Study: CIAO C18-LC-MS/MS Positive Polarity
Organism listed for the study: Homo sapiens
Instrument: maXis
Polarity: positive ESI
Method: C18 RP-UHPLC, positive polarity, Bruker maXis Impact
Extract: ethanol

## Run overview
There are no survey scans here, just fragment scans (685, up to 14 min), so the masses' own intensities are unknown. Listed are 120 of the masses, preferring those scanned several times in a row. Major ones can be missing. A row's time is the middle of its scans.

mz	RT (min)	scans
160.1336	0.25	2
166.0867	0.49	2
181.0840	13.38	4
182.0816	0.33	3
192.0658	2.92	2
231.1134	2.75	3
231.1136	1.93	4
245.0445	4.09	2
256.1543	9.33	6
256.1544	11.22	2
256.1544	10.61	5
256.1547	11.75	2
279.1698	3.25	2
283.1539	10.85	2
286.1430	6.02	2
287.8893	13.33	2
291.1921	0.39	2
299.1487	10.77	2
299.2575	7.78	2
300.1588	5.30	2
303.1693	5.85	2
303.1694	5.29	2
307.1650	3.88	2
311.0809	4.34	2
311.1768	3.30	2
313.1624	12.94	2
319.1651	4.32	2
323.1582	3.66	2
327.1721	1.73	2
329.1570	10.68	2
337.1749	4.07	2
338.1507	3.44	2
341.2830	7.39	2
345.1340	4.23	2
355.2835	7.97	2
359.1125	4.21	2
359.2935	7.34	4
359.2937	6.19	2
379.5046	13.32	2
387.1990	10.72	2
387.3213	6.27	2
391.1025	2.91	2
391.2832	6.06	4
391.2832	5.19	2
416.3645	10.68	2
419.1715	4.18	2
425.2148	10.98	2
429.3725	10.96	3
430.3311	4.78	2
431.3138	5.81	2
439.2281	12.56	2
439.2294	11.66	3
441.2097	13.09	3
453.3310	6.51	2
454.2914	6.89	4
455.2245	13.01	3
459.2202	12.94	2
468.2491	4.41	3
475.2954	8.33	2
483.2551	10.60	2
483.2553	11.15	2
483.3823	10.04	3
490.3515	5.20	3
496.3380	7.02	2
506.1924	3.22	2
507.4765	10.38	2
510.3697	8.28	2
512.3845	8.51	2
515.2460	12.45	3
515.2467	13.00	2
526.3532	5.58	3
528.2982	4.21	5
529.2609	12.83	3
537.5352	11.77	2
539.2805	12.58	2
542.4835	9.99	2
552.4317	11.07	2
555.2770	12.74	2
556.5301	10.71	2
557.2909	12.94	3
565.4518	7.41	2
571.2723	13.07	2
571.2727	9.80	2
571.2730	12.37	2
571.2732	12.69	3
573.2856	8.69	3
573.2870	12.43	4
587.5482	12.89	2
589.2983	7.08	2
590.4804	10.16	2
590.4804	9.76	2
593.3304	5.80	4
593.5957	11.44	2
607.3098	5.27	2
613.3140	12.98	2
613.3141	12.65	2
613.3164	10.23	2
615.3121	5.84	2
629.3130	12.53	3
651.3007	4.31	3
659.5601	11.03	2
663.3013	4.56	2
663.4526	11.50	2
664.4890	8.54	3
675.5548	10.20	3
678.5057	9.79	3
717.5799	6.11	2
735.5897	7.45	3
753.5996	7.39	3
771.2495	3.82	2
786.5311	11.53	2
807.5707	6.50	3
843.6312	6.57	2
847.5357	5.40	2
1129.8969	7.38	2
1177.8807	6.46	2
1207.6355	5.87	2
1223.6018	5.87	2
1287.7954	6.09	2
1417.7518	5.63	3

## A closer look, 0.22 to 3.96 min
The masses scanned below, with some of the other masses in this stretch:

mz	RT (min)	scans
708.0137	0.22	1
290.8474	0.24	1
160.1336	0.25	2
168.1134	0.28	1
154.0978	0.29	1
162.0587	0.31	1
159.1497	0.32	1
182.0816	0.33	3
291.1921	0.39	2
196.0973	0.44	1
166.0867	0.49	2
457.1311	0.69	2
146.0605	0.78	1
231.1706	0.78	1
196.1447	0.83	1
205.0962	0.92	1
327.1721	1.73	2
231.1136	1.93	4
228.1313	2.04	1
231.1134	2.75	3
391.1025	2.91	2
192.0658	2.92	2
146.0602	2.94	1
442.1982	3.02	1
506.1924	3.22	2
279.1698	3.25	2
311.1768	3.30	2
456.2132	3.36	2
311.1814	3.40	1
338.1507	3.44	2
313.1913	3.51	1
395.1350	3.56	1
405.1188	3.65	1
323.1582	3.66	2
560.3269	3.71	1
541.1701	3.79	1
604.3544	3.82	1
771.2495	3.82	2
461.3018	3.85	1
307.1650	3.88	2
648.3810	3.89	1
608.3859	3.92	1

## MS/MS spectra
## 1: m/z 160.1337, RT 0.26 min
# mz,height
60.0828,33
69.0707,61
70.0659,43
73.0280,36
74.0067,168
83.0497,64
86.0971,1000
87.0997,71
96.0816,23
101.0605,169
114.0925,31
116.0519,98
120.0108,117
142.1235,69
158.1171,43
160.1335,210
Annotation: The ion is C8H18NO2+.
Assigned peaks: 160.1335 = C8H18NO2+ precursor | 142.1235 = C8H16NO+ | 101.0605 = C5H9O2+ | 86.0971 = C5H12N+ | 83.0497 = C5H7O+ | 70.0659 = C4H8N+ | 69.0707 = C5H9+

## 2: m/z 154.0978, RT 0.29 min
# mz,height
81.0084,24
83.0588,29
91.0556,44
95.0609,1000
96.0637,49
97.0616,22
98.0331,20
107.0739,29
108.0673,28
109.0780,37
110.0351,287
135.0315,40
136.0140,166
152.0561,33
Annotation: Tentatively N-Acetylhistamine, CC(=O)NCCc1c[nH]cn1 or a related isomer (C7H11N3O, [M+H]+).
Assigned peaks: 110.0351 = C4H4N3O+ | 95.0609 = C5H7N2+
Structure candidates for C7H11N3O [M+H]+, most likely first: N-Acetylhistamine, CC(=O)NCCc1c[nH]cn1 0.46 | none of these 0.54

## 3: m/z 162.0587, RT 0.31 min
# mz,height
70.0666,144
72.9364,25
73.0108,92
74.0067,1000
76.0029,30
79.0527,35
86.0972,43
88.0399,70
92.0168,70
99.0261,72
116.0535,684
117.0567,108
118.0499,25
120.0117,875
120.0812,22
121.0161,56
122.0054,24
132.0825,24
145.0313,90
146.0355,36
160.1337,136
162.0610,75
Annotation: [M+H]+ of C6H11NO2S; best candidate, uncertain: S-allyl-L-cysteine, C=CCSCC(N)C(=O)O.
Assigned peaks: 145.0313 = C6H9O2S+ | 120.0117 = C3H6NO2S+ | 116.0535 = C5H10NS+ | 99.0261 = C5H7S+ | 92.0168 = C2H6NOS+ | 88.0399 = C3H6NO2+ | 86.0972 = C5H12N+ | 74.0067 = C2H4NS+ | 73.0108 = C3H5S+
Structure candidates for C6H11NO2S [M+H]+, most likely first: S-allyl-L-cysteine, C=CCSCC(N)C(=O)O 0.56 | 6-methylthiomorpholine-3-carboxylic acid, CC1CNC(C(=O)O)CS1 0.05 | 5-methylthiomorpholine-3-carboxylic acid, CC1CSCC(C(=O)O)N1 0.03 | none of these 0.36

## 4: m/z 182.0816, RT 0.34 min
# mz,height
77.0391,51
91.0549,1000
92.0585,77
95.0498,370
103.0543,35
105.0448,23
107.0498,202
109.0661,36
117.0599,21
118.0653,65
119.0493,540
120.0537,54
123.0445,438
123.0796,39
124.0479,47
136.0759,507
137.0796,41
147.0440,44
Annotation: [M+H]+, C9H11NO3, NC(Cc1ccc(O)cc1)C(=O)O, Tyrosine [level 2] Isomers are not excluded.
Assigned peaks: 147.0440 = C9H7O2+ | 136.0759 = C8H10NO+ tyrosine immonium | 119.0493 = C8H7O+ | 118.0653 = C8H8N+ | 107.0498 = C7H7O+ hydroxybenzyl | 103.0543 = C8H7+ | 95.0498 = C6H7O+ | 91.0549 = C7H7+ benzyl/tropylium | 77.0391 = C6H5+ phenyl

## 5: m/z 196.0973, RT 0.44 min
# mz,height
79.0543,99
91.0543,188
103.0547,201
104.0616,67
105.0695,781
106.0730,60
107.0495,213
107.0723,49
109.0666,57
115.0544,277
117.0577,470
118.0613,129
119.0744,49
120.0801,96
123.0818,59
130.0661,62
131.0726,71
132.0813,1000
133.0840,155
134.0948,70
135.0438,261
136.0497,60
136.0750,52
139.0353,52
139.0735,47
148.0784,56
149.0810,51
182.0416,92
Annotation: Ion C10H14NO3+, likely [M+H]+ of C10H13NO3; structure open. Class: Carboxylic acids and derivatives.
Assigned peaks: 136.0750 = C8H10NO+ | 135.0438 = C8H7O2+ | 132.0813 = C9H10N+ | 130.0661 = C9H8N+ | 120.0801 = C8H10N+ | 117.0577 = C8H7N+• | 115.0544 = C9H7+ | 107.0495 = C7H7O+ | 105.0695 = C8H9+ | 103.0547 = C8H7+ | 91.0543 = C7H7+ | 79.0543 = C6H7+
Structure candidates for C10H13NO3 [M+H]+, most likely first: 2-amino-3-[3-(hydroxymethyl)phenyl]propanoic acid, NC(Cc1cccc(CO)c1)C(=O)O 0.38 | 2-[(2-hydroxy-2-phenylethyl)amino]acetic acid, O=C(O)CNCC(O)c1ccccc1 0.03 | none of these 0.59

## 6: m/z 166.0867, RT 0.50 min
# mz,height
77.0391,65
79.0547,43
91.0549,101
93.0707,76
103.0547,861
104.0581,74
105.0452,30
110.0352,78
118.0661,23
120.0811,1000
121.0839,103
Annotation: C9H11NO2, seen as [M+H]+. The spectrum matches Phenylalanine, NC(Cc1ccccc1)C(=O)O (MSI level 2). Stereochemistry is not determined.
Assigned peaks: 120.0811 = C8H10N+ phenylalanine immonium | 103.0547 = C8H7+ | 93.0707 = C7H9+ | 91.0549 = C7H7+ benzyl/tropylium | 79.0547 = C6H7+

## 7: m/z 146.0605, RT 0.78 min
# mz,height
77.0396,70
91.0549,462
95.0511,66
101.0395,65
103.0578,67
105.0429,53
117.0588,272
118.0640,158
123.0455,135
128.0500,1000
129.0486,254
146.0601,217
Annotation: Best ion formula, uncertain: C9H8NO+. A better scan would help confirm this.
Assigned peaks: 146.0601 = C9H8NO+ precursor | 128.0500 = C9H6N+ | 101.0395 = C8H5+ | 91.0549 = C7H7+ | 77.0396 = C6H5+

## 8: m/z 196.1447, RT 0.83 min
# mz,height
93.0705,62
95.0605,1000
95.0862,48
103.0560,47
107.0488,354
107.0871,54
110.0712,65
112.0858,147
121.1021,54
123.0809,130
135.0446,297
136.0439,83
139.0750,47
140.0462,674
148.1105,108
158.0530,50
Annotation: Ion C10H18N3O+, likely [M+H]+ of C10H17N3O; structure open.
Assigned peaks: 110.0712 = C5H8N3+ | 107.0488 = C7H7O+ | 95.0862 = C7H11+ | 95.0605 = C5H7N2+ | 93.0705 = C7H9+

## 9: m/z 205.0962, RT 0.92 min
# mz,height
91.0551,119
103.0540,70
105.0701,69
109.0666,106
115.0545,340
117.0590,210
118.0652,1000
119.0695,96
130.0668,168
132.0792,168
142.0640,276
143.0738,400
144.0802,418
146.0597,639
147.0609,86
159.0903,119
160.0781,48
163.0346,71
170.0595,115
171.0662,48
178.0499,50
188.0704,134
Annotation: Tryptophan, C11H12N2O2, [M+H]+, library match (level 2). SMILES NC(Cc1c[nH]c2ccccc12)C(=O)O.
Assigned peaks: 188.0704 = C11H10NO2+ | 170.0595 = C11H8NO+ | 146.0597 = C9H8NO+ | 144.0802 = C10H10N+ | 143.0738 = C10H9N+• | 118.0652 = C8H8N+ | 115.0545 = C9H7+ | 91.0551 = C7H7+

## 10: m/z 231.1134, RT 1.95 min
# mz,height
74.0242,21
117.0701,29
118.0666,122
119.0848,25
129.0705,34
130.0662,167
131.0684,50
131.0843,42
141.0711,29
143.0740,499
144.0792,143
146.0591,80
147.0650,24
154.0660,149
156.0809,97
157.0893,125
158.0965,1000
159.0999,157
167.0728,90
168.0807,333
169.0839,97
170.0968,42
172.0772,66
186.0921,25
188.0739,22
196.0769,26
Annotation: [M+H]+ of Tetrahydroharman-3-carboxylic acid (C13H14N2O2); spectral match. CC1NC(C(=O)O)Cc2c1[nH]c1ccccc21 Regioisomers cannot be ruled out by MS2.
Assigned peaks: 196.0769 = C13H10NO+ | 170.0968 = C12H12N+ | 168.0807 = C12H10N+ | 158.0965 = C11H12N+ | 157.0893 = C11H11N+• | 156.0809 = C11H10N+ | 154.0660 = C11H8N+ | 146.0591 = C9H8NO+ | 143.0740 = C10H9N+• | 130.0662 = C9H8N+ indolylmethyl (quinolinium) | 117.0701 = C9H9+ | 74.0242 = C2H4NO2+

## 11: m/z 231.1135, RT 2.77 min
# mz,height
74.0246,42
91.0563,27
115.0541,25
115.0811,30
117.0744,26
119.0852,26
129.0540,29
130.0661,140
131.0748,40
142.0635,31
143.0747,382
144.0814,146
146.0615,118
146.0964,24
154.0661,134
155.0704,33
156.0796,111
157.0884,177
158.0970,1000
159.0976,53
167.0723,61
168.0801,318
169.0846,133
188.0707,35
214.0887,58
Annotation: Level 2: Tetrahydroharman-3-carboxylic acid | C13H14N2O2 | [M+H]+ | CC1NC(C(=O)O)Cc2c1[nH]c1ccccc21.
Assigned peaks: 188.0707 = C11H10NO2+ | 168.0801 = C12H10N+ | 158.0970 = C11H12N+ | 157.0884 = C11H11N+• | 154.0661 = C11H8N+ | 144.0814 = C10H10N+ | 130.0661 = C9H8N+ indolylmethyl (quinolinium) | 74.0246 = C2H4NO2+

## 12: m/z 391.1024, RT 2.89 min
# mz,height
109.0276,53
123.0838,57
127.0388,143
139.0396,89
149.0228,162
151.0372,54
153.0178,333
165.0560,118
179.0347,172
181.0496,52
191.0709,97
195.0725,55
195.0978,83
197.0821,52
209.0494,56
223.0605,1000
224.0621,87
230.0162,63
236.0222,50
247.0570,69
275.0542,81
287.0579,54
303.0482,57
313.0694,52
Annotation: Ion C19H19O9+, likely [M+H]+ of C19H18O9; structure open.
Assigned peaks: 313.0694 = C17H13O6+ | 303.0482 = C15H11O7+ | 275.0542 = C14H11O6+ | 223.0605 = C11H11O5+ | 197.0821 = C10H13O4+ | 191.0709 = C11H11O3+ | 181.0496 = C9H9O4+ | 179.0347 = C9H7O4+ | 153.0178 = C7H5O4+ | 149.0228 = C8H5O3+ | 139.0396 = C7H7O3+ | 127.0388 = C6H7O3+ | 109.0276 = C6H5O2+

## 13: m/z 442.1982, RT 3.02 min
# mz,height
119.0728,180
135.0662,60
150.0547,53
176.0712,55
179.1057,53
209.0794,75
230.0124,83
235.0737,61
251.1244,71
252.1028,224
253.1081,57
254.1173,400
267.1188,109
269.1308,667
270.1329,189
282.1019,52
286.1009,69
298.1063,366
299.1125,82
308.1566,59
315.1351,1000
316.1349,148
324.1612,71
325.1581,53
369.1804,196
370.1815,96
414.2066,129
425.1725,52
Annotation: Ion C23H28N3O6+, likely [M+H]+ of C23H27N3O6; structure open.
Assigned peaks: 425.1725 = C23H25N2O6+ | 369.1804 = C21H25N2O4+ | 324.1612 = C20H22NO3+ | 316.1349 = C21H18NO2+ | 315.1351 = C17H19N2O4+ | 298.1063 = C17H16NO4+ | 269.1308 = C21H17+ | 254.1173 = C16H16NO2+ | 252.1028 = C16H14NO2+ | 251.1244 = C9H19N2O6+ | 176.0712 = C10H10NO2+ | 150.0547 = C8H8NO2+ | 135.0662 = C5H11O4+ | 119.0728 = C8H9N+•
Structure candidates for C23H27N3O6 [M+H]+, most likely first: CC(C)C1NC(=O)C(N)Cc2ccc(O)c(c2)Oc2ccc(cc2)CC(C(=O)O)NC1=O (in silico) 0.17 | none of these 0.83

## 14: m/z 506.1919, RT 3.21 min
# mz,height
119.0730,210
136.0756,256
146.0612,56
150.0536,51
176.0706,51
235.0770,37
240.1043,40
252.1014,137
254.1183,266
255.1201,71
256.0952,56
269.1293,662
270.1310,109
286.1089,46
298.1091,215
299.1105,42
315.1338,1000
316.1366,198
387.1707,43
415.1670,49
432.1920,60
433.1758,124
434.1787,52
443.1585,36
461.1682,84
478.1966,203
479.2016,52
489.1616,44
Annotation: Ion C27H28N3O7+, likely [M+H]+ of C27H27N3O7; structure open.
Assigned peaks: 478.1966 = C26H28N3O6+ | 461.1682 = C26H25N2O6+ | 433.1758 = C25H25N2O5+ | 432.1920 = C25H26N3O4+ | 415.1670 = C25H23N2O4+ | 387.1707 = C24H23N2O3+ | 315.1338 = C17H19N2O4+ | 298.1091 = C17H16NO4+ | 286.1089 = C16H16NO4+ | 269.1293 = C16H17N2O2+ | 256.0952 = C15H14NO3+ | 254.1183 = C16H16NO2+ | 252.1014 = C16H14NO2+ | 176.0706 = C10H10NO2+ | 146.0612 = C9H8NO+ | 136.0756 = C8H10NO+ | 119.0730 = C8H9N+•
Structure candidates for C27H27N3O7 [M+H]+, most likely first: NC1Cc2ccc(O)c(c2)Oc2ccc(cc2)CC(C(=O)O)NC(=O)C(Cc2ccc(O)cc2)NC1=O (in silico) 0.14 | NC1Cc2ccc(cc2)Oc2cc(ccc2O)CC(C(=O)O)N=C(O)C(Cc2ccc(O)cc2)N=C1O (in silico) 0.03 | none of these 0.83

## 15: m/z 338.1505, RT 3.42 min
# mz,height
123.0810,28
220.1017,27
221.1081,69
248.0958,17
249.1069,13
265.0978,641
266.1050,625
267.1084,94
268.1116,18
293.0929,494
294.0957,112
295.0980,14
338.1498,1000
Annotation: Level 2: Zolpidem carboxylic acid | C19H19N3O3 | [M+H]+ | Cc1ccc2nc(-c3ccc(C(=O)O)cc3)c(CC(=O)N(C)C)n2c1.
Assigned peaks: 338.1498 = C19H20N3O3+ precursor | 293.0929 = C17H13N2O3+ | 266.1050 = C16H14N2O2+• | 265.0978 = C16H13N2O2+ | 221.1081 = C15H13N2+

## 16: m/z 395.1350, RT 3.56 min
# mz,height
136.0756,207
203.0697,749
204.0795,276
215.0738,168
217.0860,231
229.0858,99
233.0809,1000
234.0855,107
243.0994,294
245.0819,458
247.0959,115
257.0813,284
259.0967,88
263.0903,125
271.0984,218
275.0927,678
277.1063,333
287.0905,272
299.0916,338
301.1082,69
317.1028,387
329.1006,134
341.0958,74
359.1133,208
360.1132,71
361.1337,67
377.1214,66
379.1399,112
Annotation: Formula C19H22O9, ion [M+H]+. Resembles aloesin (O=C(C)Cc1cc(=O)c2c(C)cc(O)c(C3OC(CO)C(O)C(O)C3O)c2o1) but not peak for peak; possibly an isomer.
Assigned peaks: 359.1133 = C19H19O7+ | 329.1006 = C18H17O6+ | 317.1028 = C17H17O6+ | 299.0916 = C17H15O5+ | 287.0905 = C16H15O5+ | 275.0927 = C15H15O5+ | 271.0984 = C16H15O4+ | 263.0903 = C14H15O5+ | 259.0967 = C15H15O4+ | 257.0813 = C15H13O4+ | 247.0959 = C14H15O4+ | 245.0819 = C14H13O4+ | 233.0809 = C13H13O4+ | 229.0858 = C14H13O3+ | 217.0860 = C13H13O3+ | 204.0795 = C12H12O3+• | 203.0697 = C12H11O3+

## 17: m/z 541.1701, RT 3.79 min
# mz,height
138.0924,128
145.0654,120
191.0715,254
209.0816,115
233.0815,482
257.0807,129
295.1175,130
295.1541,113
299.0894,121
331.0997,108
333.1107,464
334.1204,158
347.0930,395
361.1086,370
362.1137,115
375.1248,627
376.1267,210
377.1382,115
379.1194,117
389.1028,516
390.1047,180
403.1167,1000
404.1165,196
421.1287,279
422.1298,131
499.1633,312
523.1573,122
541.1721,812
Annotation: Best ion formula, uncertain: C28H29O11+.
Assigned peaks: 541.1721 = C28H29O11+ precursor | 523.1573 = C28H27O10+ | 499.1633 = C26H27O10+ | 421.1287 = C24H21O7+ | 403.1167 = C24H19O6+ | 389.1028 = C23H17O6+ | 379.1194 = C22H19O6+ | 377.1382 = C23H21O5+ | 375.1248 = C23H19O5+ | 361.1086 = C22H17O5+ | 347.0930 = C21H15O5+ | 334.1204 = C21H18O4+• | 333.1107 = C21H17O4+ | 295.1541 = C16H23O5+ | 295.1175 = C15H19O6+ | 257.0807 = C15H13O4+ | 233.0815 = C13H13O4+ | 191.0715 = C11H11O3+ | 145.0654 = C10H9O+

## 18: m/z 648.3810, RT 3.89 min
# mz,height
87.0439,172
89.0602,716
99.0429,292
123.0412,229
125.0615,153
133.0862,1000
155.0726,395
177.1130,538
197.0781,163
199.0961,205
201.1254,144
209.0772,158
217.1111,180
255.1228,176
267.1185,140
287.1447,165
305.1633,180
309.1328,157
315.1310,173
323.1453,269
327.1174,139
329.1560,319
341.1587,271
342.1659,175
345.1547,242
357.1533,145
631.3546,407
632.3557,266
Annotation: Best ion formula, uncertain: C28H58NO15+. A better scan would help confirm this.
Assigned peaks: 631.3546 = C28H55O15+ | 345.1547 = C16H25O8+ | 342.1659 = C17H26O7+• | 341.1587 = C17H25O7+ | 329.1560 = C23H21O2+ | 323.1453 = C24H19O+ | 315.1310 = C14H21NO7+• | 309.1328 = C16H21O6+ | 305.1633 = C17H23NO4+• | 287.1447 = C21H19O+ | 267.1185 = C21H15+ | 255.1228 = C13H19O5+ | 217.1111 = C13H15NO2+• | 199.0961 = C10H15O4+ | 177.1130 = C8H17O4+ | 155.0726 = C11H9N+• | 133.0862 = C6H13O3+ | 89.0602 = C4H9O2+ | 87.0439 = C4H7O2+

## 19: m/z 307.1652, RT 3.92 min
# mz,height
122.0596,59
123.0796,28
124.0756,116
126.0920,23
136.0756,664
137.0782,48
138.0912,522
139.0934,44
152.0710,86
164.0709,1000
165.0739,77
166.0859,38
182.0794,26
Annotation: The ion is C16H23N2O4+.
Assigned peaks: 164.0709 = C9H10NO2+ | 152.0710 = C8H10NO2+ | 138.0912 = C8H12NO+ | 136.0756 = C8H10NO+ | 124.0756 = C7H10NO+ | 122.0596 = C7H8NO+

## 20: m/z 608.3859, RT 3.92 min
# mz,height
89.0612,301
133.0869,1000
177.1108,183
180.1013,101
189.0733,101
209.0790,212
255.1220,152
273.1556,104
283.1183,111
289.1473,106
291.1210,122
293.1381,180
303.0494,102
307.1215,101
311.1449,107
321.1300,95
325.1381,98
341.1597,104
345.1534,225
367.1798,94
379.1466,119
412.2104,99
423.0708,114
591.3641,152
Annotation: Likely HO-PEG13-OH, OCCOCCOCCOCCOCCOCCOCCOCCOCCOCCOCCOCCOCCO (C26H54O14, [M+NH4]+).
Assigned peaks: 379.1466 = C12H27O13+ | 293.1381 = C16H21O5+ | 291.1210 = C16H19O5+ | 289.1473 = C20H19NO+• | 283.1183 = C14H19O6+ | 255.1220 = C13H19O5+ | 180.1013 = C10H14NO2+ | 133.0869 = C6H13O3+
Structure candidates for C26H54O14 [M+NH4]+, most likely first: HO-PEG13-OH, OCCOCCOCCOCCOCCOCCOCCOCCOCCOCCOCCOCCOCCO 0.72 | none of these 0.28

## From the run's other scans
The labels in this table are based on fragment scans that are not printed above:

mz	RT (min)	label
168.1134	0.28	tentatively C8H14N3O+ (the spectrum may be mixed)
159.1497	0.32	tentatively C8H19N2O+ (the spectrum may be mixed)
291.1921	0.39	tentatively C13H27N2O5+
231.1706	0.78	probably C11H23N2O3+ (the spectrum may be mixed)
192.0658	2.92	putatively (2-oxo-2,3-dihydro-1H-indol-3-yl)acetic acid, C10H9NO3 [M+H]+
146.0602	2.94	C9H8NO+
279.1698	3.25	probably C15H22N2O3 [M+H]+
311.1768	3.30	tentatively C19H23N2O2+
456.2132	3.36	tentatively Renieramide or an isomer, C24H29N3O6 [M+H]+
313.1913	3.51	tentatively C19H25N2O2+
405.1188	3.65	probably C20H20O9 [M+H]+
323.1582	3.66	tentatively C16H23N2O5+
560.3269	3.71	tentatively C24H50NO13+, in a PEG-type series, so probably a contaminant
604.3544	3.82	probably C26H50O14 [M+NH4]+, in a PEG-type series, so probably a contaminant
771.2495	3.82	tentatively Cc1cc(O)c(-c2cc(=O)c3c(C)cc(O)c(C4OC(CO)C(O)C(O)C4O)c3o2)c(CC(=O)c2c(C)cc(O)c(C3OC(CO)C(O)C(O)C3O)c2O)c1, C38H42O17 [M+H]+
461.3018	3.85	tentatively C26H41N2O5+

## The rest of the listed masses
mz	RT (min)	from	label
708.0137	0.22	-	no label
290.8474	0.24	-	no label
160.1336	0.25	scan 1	C8H18NO2+
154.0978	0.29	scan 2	tentatively N-Acetylhistamine or an isomer, C7H11N3O [M+H]+
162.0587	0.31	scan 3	tentatively S-allyl-L-cysteine, C6H11NO2S [M+H]+
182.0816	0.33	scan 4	putatively Tyrosine, C9H11NO3 [M+H]+
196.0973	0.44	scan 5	probably C10H13NO3 [M+H]+
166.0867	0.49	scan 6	putatively Phenylalanine, C9H11NO2 [M+H]+
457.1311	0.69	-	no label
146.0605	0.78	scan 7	tentatively C9H8NO+
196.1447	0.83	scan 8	probably C10H17N3O [M+H]+
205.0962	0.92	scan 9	putatively Tryptophan, C11H12N2O2 [M+H]+
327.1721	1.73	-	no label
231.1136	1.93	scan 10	putatively Tetrahydroharman-3-carboxylic acid, C13H14N2O2 [M+H]+
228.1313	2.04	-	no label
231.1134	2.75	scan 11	putatively Tetrahydroharman-3-carboxylic acid, C13H14N2O2 [M+H]+
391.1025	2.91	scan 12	probably C19H18O9 [M+H]+
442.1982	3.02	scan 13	probably C23H27N3O6 [M+H]+
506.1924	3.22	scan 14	probably C27H27N3O7 [M+H]+
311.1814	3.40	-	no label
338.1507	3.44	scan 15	putatively Zolpidem carboxylic acid, C19H19N3O3 [M+H]+
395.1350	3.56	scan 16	tentatively aloesin or an isomer, C19H22O9 [M+H]+
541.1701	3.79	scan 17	tentatively C28H29O11+
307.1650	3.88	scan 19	C16H23N2O4+
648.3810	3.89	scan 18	tentatively C28H58NO15+, in a PEG-type series, so probably a contaminant
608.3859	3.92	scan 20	likely HO-PEG13-OH, C26H54O14 [M+NH4]+, usually a lab contaminant